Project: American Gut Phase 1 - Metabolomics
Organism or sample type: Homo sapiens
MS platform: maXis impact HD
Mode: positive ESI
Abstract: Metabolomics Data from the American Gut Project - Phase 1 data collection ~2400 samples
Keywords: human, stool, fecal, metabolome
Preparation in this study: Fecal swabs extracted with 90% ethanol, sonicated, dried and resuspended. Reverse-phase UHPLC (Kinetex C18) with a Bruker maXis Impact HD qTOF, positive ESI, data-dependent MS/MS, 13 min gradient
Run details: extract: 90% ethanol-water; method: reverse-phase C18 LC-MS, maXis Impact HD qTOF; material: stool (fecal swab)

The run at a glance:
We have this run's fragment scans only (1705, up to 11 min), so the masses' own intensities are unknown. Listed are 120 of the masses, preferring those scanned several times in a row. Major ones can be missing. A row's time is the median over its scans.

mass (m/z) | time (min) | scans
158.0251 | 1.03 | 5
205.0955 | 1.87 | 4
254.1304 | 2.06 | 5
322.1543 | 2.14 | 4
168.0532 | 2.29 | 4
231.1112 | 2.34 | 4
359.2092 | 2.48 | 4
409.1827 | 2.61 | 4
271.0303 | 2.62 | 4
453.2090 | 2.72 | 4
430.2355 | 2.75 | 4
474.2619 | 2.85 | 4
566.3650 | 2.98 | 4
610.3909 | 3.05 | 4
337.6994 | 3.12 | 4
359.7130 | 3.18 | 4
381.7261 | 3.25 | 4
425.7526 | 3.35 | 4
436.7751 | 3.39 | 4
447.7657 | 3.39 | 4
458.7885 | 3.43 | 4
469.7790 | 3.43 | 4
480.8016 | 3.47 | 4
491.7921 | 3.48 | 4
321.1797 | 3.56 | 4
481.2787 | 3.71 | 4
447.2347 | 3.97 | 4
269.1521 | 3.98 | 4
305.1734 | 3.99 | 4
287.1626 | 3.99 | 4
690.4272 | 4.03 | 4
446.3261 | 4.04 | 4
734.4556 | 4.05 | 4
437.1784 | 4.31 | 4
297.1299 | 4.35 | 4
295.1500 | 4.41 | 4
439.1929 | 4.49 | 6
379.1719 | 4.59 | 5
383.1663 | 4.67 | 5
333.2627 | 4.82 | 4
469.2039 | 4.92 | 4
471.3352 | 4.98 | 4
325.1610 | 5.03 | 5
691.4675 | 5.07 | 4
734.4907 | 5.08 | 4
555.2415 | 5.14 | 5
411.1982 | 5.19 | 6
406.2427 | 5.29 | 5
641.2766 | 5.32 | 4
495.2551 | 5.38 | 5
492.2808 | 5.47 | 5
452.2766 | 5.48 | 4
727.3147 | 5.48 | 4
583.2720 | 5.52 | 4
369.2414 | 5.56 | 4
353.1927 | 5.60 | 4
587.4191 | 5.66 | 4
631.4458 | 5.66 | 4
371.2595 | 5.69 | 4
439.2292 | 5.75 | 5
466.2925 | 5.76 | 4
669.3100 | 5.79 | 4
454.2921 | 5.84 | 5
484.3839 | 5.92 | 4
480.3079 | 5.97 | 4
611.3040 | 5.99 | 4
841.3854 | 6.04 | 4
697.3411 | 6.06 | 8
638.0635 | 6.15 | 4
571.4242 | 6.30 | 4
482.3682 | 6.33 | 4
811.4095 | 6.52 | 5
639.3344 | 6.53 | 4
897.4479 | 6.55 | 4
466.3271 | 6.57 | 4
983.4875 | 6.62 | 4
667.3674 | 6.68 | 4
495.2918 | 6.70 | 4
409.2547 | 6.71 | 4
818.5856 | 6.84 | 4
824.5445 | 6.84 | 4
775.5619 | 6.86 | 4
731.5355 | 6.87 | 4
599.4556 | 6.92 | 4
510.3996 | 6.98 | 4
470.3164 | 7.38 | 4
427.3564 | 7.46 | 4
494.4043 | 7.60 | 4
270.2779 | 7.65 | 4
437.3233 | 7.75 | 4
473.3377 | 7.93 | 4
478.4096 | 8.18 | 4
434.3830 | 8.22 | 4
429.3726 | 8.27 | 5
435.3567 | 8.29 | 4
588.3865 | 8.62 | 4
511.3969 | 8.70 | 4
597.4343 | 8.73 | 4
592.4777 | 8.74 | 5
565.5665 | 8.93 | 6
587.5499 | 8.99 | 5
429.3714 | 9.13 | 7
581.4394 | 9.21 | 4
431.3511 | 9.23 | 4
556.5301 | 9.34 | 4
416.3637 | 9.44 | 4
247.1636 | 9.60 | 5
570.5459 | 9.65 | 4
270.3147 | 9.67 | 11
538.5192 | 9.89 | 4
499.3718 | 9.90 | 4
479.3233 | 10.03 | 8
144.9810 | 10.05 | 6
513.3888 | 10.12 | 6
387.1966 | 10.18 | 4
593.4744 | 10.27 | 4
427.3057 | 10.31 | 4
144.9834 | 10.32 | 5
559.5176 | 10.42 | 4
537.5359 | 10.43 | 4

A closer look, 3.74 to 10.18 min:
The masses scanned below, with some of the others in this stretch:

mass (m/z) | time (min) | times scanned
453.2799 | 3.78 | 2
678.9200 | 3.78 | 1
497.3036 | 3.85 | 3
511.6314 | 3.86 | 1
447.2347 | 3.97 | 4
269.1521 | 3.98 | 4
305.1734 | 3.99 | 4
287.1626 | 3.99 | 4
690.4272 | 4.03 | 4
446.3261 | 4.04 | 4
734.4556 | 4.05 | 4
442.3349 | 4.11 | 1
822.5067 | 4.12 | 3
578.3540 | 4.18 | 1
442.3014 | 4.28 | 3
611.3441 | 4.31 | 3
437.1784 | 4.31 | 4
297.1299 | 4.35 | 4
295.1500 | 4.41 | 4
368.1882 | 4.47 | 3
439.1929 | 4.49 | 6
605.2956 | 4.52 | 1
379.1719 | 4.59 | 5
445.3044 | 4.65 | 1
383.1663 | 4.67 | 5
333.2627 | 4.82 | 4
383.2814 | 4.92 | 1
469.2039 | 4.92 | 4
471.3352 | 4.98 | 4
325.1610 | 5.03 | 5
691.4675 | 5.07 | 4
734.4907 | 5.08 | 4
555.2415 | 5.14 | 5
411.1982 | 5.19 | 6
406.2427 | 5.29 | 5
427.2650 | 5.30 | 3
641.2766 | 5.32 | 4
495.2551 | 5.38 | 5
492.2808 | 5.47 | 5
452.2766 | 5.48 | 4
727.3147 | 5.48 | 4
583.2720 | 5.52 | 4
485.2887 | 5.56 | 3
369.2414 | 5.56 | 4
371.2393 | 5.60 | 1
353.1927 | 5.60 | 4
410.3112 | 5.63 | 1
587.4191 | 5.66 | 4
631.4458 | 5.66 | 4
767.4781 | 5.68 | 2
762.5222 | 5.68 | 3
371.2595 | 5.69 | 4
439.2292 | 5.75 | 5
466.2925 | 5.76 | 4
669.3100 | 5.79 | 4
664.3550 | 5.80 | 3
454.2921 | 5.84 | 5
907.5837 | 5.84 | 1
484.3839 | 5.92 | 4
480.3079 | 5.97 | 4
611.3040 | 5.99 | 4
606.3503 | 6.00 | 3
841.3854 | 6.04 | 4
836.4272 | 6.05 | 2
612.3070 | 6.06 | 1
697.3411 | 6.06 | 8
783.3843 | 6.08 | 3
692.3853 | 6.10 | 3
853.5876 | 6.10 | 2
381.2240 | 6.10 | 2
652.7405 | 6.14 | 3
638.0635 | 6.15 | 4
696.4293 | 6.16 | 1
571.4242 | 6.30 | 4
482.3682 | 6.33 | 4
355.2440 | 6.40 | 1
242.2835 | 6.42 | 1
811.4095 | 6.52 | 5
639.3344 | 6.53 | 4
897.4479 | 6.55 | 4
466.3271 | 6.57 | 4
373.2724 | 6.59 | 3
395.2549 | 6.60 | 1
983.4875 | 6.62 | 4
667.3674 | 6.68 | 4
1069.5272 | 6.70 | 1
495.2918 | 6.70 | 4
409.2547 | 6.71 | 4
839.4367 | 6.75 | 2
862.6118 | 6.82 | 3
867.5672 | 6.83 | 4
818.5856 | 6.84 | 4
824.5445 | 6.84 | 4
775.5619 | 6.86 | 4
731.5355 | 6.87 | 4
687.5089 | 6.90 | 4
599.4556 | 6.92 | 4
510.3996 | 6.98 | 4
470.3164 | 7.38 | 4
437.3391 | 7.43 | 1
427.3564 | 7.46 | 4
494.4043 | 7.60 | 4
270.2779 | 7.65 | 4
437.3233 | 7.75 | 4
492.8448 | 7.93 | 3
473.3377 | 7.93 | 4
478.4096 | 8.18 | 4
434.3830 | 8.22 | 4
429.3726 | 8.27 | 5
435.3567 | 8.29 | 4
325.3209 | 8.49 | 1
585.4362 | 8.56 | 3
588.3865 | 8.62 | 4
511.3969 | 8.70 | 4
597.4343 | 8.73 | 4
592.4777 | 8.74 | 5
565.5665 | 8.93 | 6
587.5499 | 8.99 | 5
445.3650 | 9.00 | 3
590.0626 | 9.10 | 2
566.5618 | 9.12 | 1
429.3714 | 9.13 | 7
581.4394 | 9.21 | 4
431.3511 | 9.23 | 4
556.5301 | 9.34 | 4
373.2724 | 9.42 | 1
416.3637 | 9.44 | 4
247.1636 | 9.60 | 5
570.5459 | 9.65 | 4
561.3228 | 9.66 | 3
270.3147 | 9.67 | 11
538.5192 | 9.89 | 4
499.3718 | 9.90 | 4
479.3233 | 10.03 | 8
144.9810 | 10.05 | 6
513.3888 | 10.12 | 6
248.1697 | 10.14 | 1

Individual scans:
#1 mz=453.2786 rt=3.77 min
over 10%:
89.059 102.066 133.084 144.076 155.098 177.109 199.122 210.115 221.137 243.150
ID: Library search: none. No confident formula. Fragments with one fitting formula: 144.076 C5H10N3O2+, 89.059 C4H9O2+. Possible markers: 89.059 (polyethylene glycol unit).

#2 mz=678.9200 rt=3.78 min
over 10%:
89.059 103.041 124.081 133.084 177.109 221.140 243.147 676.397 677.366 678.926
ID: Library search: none. No confident formula. Fragments with one fitting formula: 89.059 C4H9O2+. Possible markers: 89.059 (polyethylene glycol unit).

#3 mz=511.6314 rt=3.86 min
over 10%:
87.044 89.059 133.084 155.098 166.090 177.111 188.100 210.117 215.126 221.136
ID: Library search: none. No confident formula. Fragments with one fitting formula: 89.059 C4H9O2+, 87.044 C4H7O2+. Possible markers: 89.059 (polyethylene glycol unit).

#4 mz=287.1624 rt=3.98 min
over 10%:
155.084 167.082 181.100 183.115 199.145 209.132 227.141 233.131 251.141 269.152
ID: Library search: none. No confident formula. Neutral losses: H2O to 269.152, 2 H2O to 251.141, 3 H2O to 233.131, C2H4O2 to 227.141.

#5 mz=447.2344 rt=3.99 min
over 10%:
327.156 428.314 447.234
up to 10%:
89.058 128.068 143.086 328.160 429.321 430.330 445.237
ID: Ion formula probably C23H36NaO7+. A better scan would help confirm this.

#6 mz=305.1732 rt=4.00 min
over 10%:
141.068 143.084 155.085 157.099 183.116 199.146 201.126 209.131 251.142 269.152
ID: Likely formula C18H24O4 ([M+H]+, ion C18H25O4+). (p = 0.81).
Peaks: 269.152: C18H21O2+ loss of 2 H2O | 251.142: C18H19O+ loss of 3 H2O | 209.131: C16H17+ | 201.126: C14H17O+ | 183.116: C14H15+ | 155.085: C12H11+

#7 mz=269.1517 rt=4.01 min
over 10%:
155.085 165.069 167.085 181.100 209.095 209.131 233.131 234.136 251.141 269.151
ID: Comes out with scan 6, and together they fit one molecule, C18H24O4, as [M+H]+ there and [M+H-2H2O]+ here. Without that clue: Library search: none. Ranked ion formulas (unconfirmed): C16H22NaO2+, score 0.11. Neutral losses: H2O to 251.141, 2 H2O to 233.131, C2H4O2 to 209.131. Fragments with one fitting formula: 155.085 C12H11+.

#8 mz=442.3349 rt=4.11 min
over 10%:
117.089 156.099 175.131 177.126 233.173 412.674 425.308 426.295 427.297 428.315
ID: Ion formula probably C21H48NO8+. A better scan would help confirm this. Some main peaks are unassigned, so the spectrum may be mixed.

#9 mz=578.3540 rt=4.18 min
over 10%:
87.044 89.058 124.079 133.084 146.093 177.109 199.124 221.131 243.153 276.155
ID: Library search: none. No confident formula. Fragments with one fitting formula: 87.044 C4H7O2+.

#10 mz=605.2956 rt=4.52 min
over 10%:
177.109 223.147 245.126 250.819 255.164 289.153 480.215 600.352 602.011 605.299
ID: Ion formula probably C33H41N4O7+. A better scan would help confirm this.

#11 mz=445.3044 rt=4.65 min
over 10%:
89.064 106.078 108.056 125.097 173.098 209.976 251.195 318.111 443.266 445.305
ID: Ion formula probably C24H42N2NaO4+. This ion alone may not settle the call.

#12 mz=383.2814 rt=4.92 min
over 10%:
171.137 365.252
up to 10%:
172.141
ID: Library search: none. Ranked ion formulas (unconfirmed): C23H35N4O+, score 0.62; C22H39O5+, score 0.14; C20H39N4OS+, score 0.09. If right, neutral C23H34N4O, [M+H]+.

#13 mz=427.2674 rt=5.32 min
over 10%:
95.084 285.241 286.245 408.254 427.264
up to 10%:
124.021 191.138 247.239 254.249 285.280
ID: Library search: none. No confident formula.

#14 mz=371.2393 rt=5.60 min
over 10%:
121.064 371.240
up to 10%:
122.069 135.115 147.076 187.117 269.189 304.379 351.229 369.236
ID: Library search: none. No confident formula. Fragments with one fitting formula: 147.076 C5H11N2O3+.

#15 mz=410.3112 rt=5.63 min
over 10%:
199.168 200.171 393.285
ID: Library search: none. Ranked ion formulas (unconfirmed): C20H44NO7+, score 0.75. If right, neutral C20H40O7, [M+NH4]+. Under C20H44NO7+: assigned product ions: 393.285 C20H41O7+, 199.168 C12H23O2+. Neutral losses: NH3 to 393.285.

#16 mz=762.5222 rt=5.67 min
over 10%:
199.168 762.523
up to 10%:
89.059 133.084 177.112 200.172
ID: [M+NH4]+ of C36H72O15, probably CCCCCCCCCC(=O)OCCOCCOCCOCCOCCOCCOCCOCCOCCOCCOCCOCCOCCO. (p = 0.73).
Ranked candidates for C36H72O15 [M+NH4]+: CCCCCCCCCC(=O)OCCOCCOCCOCCOCCOCCOCCOCCOCCOCCOCCOCCOCCO: 0.73 | not listed: 0.27
Peaks: 762.523: C36H76NO15+ (precursor) | 199.168: C12H23O2+ (piece *CCOC(=O)CCCCCCCCC) | 177.112: C8H17O4+ (piece *CCOCCOCCOCCO) | 89.059: C4H9O2+ (piece *CCOCCO)

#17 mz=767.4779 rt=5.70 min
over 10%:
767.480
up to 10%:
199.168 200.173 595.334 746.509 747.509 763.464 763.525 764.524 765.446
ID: Elutes with scan 16, and together they fit one molecule, C36H72O15, as [M+NH4]+ there and [M+Na]+ here. So this ion is probably C36H72NaO15+.

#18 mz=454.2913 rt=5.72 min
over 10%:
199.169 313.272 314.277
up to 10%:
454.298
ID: lysophosphatidylethanolamine; LPE 16:0; C21H44NO7P; [M+H]+.
Peaks: 313.272: C19H37O3+ | 199.169: C12H23O2+

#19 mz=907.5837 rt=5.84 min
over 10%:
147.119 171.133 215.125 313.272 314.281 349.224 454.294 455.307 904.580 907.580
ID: Comes out with scan 18, and the two masses fit one molecule, C21H44NO7P, as [M+H]+ there and [2M+H]+ here. The ion is then C42H89N2O14P2+.
Peaks: 907.580: C42H89N2O14P2+ (precursor) | 349.224: C16H34N2O4P+ | 313.272: C19H37O3+

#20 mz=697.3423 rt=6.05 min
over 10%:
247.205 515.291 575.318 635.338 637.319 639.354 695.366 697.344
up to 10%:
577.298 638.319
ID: Ion formula probably C33H54NaO14+. A better scan would help confirm this.

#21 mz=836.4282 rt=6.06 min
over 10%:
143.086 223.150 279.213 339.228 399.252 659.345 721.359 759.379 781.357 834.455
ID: Ion formula probably C39H66NO18+. A better scan would help confirm this.

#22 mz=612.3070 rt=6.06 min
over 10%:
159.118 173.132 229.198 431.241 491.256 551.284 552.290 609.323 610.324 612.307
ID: Ion formula probably C29H48NaO12+. What was isolated is the M+1 isotope of that ion.

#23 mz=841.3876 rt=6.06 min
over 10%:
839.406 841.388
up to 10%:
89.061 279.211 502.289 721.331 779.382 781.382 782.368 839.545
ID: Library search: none. No confident formula.

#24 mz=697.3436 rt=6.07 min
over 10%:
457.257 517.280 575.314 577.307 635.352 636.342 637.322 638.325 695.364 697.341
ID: Ion formula probably C33H54NaO14+. A better scan would help confirm this.

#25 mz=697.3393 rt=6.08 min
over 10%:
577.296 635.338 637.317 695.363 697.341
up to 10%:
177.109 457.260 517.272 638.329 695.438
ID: Ion formula probably C33H54NaO14+. A better scan would help confirm this.

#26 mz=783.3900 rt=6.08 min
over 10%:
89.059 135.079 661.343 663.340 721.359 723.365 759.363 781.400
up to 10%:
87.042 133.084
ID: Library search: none. No confident formula. Neutral losses: C2H4O2 to 723.365. Fragments with one fitting formula: 89.059 C4H9O2+. Possible markers: 89.059 (polyethylene glycol unit).

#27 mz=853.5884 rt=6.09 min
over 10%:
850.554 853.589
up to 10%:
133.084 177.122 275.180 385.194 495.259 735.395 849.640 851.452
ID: Ion formula probably C42H86NaO15+. This ion alone may not settle the call.

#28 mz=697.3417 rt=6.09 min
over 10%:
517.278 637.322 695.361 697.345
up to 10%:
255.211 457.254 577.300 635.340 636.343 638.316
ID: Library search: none. No confident formula. Neutral losses: C2H4O2 to 637.322, C6H12O6 to 517.278.

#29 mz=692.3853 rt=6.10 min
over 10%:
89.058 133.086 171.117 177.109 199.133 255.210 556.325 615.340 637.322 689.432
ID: Ion formula probably C33H58NO14+. A better scan would help confirm this.

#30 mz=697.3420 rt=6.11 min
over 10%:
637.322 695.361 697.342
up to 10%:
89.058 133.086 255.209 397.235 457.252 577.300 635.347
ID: Ion formula probably C33H54NaO14+. A better scan would help confirm this.

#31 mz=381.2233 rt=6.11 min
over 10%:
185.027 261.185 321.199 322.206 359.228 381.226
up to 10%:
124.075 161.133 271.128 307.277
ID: Ion formula probably C19H34NaO6+. A better scan would help confirm this.

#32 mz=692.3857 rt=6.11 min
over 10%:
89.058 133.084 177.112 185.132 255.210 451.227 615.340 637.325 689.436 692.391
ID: Ion formula probably C33H58NO14+. A better scan would help confirm this.

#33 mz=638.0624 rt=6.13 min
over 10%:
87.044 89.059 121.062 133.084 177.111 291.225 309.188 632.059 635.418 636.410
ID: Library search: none. No confident formula. Fragments with one fitting formula: 89.059 C4H9O2+, 87.044 C4H7O2+. Possible markers: 89.059 (polyethylene glycol unit).

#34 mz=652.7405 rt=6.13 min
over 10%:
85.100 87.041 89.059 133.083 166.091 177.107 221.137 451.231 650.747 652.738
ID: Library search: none. No confident formula. Fragments with one fitting formula: 89.059 C4H9O2+, 85.100 C6H13+. Possible markers: 89.059 (polyethylene glycol unit).

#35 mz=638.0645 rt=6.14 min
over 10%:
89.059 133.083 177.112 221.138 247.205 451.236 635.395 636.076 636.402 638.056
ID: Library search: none. No confident formula. Fragments with one fitting formula: 89.059 C4H9O2+. Possible markers: 89.059 (polyethylene glycol unit).

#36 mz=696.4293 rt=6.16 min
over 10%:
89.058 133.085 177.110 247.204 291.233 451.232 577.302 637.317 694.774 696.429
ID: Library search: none. No confident formula.

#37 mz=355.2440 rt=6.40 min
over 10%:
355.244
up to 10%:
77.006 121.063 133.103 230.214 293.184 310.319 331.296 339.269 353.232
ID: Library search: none. No confident formula.

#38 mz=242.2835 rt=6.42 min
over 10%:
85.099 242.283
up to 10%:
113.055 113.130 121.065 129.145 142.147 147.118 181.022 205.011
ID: Ion formula probably C16H36N+.

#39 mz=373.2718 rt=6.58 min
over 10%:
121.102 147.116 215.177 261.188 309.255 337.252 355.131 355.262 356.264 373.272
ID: Ion formula probably C24H37O3+. (p = 0.60).
Peaks: 373.272: C24H37O3+ (precursor) | 355.262: C24H35O2+ loss of H2O | 337.252: C24H33O+ loss of 2 H2O | 309.255: C23H33+ loss of CH2O2 + H2O | 147.116: C11H15+ | 121.102: C9H13+

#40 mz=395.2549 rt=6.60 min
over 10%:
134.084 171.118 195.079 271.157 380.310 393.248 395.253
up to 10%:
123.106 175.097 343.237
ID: Composition C24H36NaO3+; not identified further. This ion alone may not settle the call.

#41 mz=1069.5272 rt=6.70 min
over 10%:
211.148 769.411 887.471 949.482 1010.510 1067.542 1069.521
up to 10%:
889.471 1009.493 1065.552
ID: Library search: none. No confident formula.

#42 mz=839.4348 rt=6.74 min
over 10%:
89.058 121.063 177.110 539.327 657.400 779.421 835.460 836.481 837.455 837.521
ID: Ion formula probably C41H68NaO16+. A better scan would help confirm this.

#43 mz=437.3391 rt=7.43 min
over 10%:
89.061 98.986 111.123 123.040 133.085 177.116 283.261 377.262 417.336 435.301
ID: Ion formula probably C30H45O2+. A better scan would help confirm this.

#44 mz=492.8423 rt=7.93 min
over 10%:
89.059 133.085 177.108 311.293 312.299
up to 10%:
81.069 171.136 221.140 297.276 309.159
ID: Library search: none. No confident formula. Fragments with one fitting formula: 89.059 C4H9O2+, 81.069 C6H9+. Possible markers: 89.059 (polyethylene glycol unit).

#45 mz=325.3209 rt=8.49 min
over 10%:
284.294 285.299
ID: Ion formula probably C20H41N2O+. A better scan would help confirm this. (p = 0.84).
Peaks: 284.294: C18H38NO+ loss of C2H3N

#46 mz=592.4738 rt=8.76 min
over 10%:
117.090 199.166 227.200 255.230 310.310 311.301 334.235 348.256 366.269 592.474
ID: Ion formula probably C32H66NO8+. A better scan would help confirm this.

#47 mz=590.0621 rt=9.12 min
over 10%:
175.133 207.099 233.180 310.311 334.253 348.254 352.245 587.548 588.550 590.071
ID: Reads as inorganic or metal-containing ion. A better scan would help confirm this. (p = 0.58)

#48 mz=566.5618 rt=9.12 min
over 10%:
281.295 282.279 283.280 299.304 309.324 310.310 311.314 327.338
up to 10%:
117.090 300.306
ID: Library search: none. Ranked ion formulas (unconfirmed): C35H72N3O2+, score 0.22.

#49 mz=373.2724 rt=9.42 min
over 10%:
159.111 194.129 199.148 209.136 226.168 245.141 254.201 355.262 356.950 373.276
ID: Ion formula probably C24H37O3+. (p = 0.87).
Peaks: 373.276: C24H37O3+ (precursor) | 355.262: C24H35O2+ loss of H2O | 254.201: C19H26+• | 199.148: C15H19+ | 194.129: C12H18O2+•

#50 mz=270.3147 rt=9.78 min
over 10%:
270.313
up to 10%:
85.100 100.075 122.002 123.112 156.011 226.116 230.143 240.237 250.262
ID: Ion formula probably C18H40N+.

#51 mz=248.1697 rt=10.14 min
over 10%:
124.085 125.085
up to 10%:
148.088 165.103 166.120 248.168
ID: Ion formula probably C12H19N6+. What was isolated is the M+1 isotope of that ion.

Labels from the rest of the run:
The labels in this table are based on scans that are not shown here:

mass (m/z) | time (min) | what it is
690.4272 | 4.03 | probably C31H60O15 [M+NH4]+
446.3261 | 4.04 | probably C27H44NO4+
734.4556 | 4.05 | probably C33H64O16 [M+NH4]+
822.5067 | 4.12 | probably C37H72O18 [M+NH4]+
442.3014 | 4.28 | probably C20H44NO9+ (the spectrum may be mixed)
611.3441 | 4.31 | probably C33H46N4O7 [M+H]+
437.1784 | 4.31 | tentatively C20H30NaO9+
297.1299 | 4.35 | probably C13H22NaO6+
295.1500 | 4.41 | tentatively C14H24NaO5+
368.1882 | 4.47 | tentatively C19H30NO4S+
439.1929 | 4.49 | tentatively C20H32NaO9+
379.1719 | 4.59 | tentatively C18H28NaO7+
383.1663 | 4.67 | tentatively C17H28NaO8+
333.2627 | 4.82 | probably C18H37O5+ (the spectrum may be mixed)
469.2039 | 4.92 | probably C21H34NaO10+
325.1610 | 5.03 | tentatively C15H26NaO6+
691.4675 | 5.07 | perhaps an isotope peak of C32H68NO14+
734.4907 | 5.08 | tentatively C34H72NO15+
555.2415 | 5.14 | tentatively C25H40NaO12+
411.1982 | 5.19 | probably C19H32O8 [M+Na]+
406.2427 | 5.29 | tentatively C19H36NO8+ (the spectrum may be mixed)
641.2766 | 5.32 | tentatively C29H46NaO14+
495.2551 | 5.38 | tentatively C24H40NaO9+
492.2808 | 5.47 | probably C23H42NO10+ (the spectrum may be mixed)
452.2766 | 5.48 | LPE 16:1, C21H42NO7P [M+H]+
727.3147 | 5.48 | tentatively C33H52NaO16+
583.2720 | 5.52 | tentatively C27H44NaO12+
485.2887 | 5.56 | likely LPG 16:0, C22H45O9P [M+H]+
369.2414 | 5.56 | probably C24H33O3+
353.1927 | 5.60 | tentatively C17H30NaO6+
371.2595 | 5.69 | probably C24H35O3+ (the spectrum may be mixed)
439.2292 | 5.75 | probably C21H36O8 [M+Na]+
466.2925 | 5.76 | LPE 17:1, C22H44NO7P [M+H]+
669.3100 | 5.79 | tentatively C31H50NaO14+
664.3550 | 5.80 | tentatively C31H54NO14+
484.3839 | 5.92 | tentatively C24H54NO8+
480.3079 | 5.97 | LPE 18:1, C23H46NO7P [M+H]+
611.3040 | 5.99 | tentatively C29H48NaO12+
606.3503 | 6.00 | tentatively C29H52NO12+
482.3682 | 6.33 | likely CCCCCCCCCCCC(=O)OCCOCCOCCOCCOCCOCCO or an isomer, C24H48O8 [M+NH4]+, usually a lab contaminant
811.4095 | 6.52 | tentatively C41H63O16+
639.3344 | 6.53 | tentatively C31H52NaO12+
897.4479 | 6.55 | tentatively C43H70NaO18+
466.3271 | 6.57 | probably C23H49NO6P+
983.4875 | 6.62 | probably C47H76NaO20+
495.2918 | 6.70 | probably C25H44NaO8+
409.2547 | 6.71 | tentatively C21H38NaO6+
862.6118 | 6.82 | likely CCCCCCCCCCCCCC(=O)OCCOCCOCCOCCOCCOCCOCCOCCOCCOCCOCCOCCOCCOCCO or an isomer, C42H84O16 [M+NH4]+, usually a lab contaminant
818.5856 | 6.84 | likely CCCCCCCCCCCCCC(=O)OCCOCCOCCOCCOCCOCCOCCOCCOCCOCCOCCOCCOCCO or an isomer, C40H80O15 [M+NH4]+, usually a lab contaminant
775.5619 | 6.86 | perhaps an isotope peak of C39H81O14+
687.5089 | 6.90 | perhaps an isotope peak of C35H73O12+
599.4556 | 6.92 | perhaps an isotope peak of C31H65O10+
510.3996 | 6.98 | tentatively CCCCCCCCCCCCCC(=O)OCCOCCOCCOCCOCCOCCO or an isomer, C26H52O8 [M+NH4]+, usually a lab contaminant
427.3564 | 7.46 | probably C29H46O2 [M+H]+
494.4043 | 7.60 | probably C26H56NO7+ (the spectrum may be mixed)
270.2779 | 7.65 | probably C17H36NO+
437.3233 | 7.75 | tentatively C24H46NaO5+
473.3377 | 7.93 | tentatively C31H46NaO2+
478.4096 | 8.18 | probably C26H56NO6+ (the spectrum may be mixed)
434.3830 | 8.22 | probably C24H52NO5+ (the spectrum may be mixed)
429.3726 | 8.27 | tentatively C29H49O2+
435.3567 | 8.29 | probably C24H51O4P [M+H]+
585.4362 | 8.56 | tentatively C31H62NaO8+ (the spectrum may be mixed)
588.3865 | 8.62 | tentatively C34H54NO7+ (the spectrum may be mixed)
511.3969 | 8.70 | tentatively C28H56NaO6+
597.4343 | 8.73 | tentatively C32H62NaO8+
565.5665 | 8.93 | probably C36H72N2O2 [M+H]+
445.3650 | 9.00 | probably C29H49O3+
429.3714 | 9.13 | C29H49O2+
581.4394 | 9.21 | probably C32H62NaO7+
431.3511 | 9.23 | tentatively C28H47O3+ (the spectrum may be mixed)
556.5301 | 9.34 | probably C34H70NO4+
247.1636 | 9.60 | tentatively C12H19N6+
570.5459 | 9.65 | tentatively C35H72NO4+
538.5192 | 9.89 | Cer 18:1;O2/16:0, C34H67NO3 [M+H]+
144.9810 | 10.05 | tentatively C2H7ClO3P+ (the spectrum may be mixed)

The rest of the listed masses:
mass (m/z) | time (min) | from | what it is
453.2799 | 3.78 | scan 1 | unknown
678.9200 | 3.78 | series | likely an ethoxylated polymer, one of a series with steps of C2H4O
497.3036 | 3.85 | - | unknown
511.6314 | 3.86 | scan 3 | unknown
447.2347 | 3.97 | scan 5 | tentatively C23H36NaO7+
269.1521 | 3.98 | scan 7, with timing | probably [M+H-2H2O]+ of the molecule that gives 305.1734 (C18H24O4)
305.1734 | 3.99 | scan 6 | probably C18H24O4 [M+H]+
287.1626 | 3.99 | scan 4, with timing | probably [M+H-H2O]+ of the molecule that gives 305.1734 (C18H24O4)
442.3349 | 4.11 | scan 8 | tentatively C21H48NO8+ (the spectrum may be mixed)
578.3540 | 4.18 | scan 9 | unknown
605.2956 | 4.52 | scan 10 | tentatively C33H41N4O7+
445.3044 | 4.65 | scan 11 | tentatively C24H42N2NaO4+
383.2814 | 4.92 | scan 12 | unknown
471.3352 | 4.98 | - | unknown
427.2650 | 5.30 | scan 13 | unknown
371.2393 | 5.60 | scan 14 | unknown
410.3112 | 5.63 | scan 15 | unknown
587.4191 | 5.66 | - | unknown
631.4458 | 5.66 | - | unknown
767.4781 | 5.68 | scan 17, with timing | probably [M+Na]+ of the molecule that gives 762.5222 (C36H72O15), usually a lab contaminant
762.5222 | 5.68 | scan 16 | likely CCCCCCCCCC(=O)OCCOCCOCCOCCOCCOCCOCCOCCOCCOCCOCCOCCOCCO, C36H72O15 [M+NH4]+, usually a lab contaminant
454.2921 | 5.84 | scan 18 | LPE 16:0, C21H44NO7P [M+H]+
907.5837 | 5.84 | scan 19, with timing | probably [2M+H]+ of the molecule that gives 454.2921 (LPE 16:0)
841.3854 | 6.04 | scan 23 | unknown
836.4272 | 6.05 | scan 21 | tentatively C39H66NO18+
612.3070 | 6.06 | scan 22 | perhaps an isotope peak of C29H48NaO12+
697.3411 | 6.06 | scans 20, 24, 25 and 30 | tentatively C33H54NaO14+
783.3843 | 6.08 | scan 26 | unknown
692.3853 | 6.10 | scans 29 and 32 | tentatively C33H58NO14+
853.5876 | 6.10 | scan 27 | tentatively C42H86NaO15+
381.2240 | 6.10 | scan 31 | tentatively C19H34NaO6+
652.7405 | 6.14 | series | likely an ethoxylated polymer, one of a series with steps of C2H4O
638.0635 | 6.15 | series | likely an ethoxylated polymer, one of a series with steps of C2H4O
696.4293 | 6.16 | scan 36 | unknown
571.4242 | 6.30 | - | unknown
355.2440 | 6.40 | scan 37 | unknown
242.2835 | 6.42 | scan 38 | tentatively C16H36N+
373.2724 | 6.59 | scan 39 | tentatively C24H37O3+
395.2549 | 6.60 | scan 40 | probably C24H36NaO3+
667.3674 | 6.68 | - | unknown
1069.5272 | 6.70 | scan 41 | unknown
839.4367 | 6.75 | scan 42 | tentatively C41H68NaO16+
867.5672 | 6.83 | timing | probably [M+Na]+ of the molecule that gives 862.6118 (C42H84O16), usually a lab contaminant
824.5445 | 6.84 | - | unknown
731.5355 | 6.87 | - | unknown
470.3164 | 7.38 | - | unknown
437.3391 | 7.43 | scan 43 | tentatively C30H45O2+
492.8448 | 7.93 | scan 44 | unknown
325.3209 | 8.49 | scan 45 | tentatively C20H41N2O+
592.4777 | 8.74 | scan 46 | tentatively C32H66NO8+
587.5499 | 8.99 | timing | probably [M+Na]+ of the molecule that gives 565.5665 (C36H72N2O2)
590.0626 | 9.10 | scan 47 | probably an inorganic or metal-containing ion
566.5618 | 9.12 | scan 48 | unknown
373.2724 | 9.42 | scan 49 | tentatively C24H37O3+
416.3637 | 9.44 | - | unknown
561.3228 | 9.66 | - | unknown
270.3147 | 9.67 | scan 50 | tentatively C18H40N+
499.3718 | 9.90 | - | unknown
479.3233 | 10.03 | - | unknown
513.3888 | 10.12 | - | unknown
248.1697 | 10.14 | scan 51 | perhaps an isotope peak of C12H19N6+

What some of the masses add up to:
- At 3.99 min, 3 masses probably come from one molecule, C18H24O4: 305.1734 [M+H]+, 287.1626 [M+H-H2O]+ and 269.1521 [M+H-2H2O]+.
- At 5.68 min, 2 masses probably come from one molecule, likely CCCCCCCCCC(=O)OCCOCCOCCOCCOCCOCCOCCOCCOCCOCCOCCOCCOCCO (C36H72O15), usually a lab contaminant: 762.5222 [M+NH4]+ and 767.4781 [M+Na]+.
- At 5.84 min, 2 masses probably come from one molecule, LPE 16:0 (C21H44NO7P): 454.2921 [M+H]+ and 907.5837 [2M+H]+.
- At 6.82 min, 2 masses probably come from one molecule, likely CCCCCCCCCCCCCC(=O)OCCOCCOCCOCCOCCOCCOCCOCCOCCOCCOCCOCCOCCOCCO or an isomer (C42H84O16), usually a lab contaminant: 862.6118 [M+NH4]+ and 867.5672 [M+Na]+.
- At 8.93 min, 2 masses probably come from one molecule, C36H72N2O2: 565.5665 [M+H]+ and 587.5499 [M+Na]+.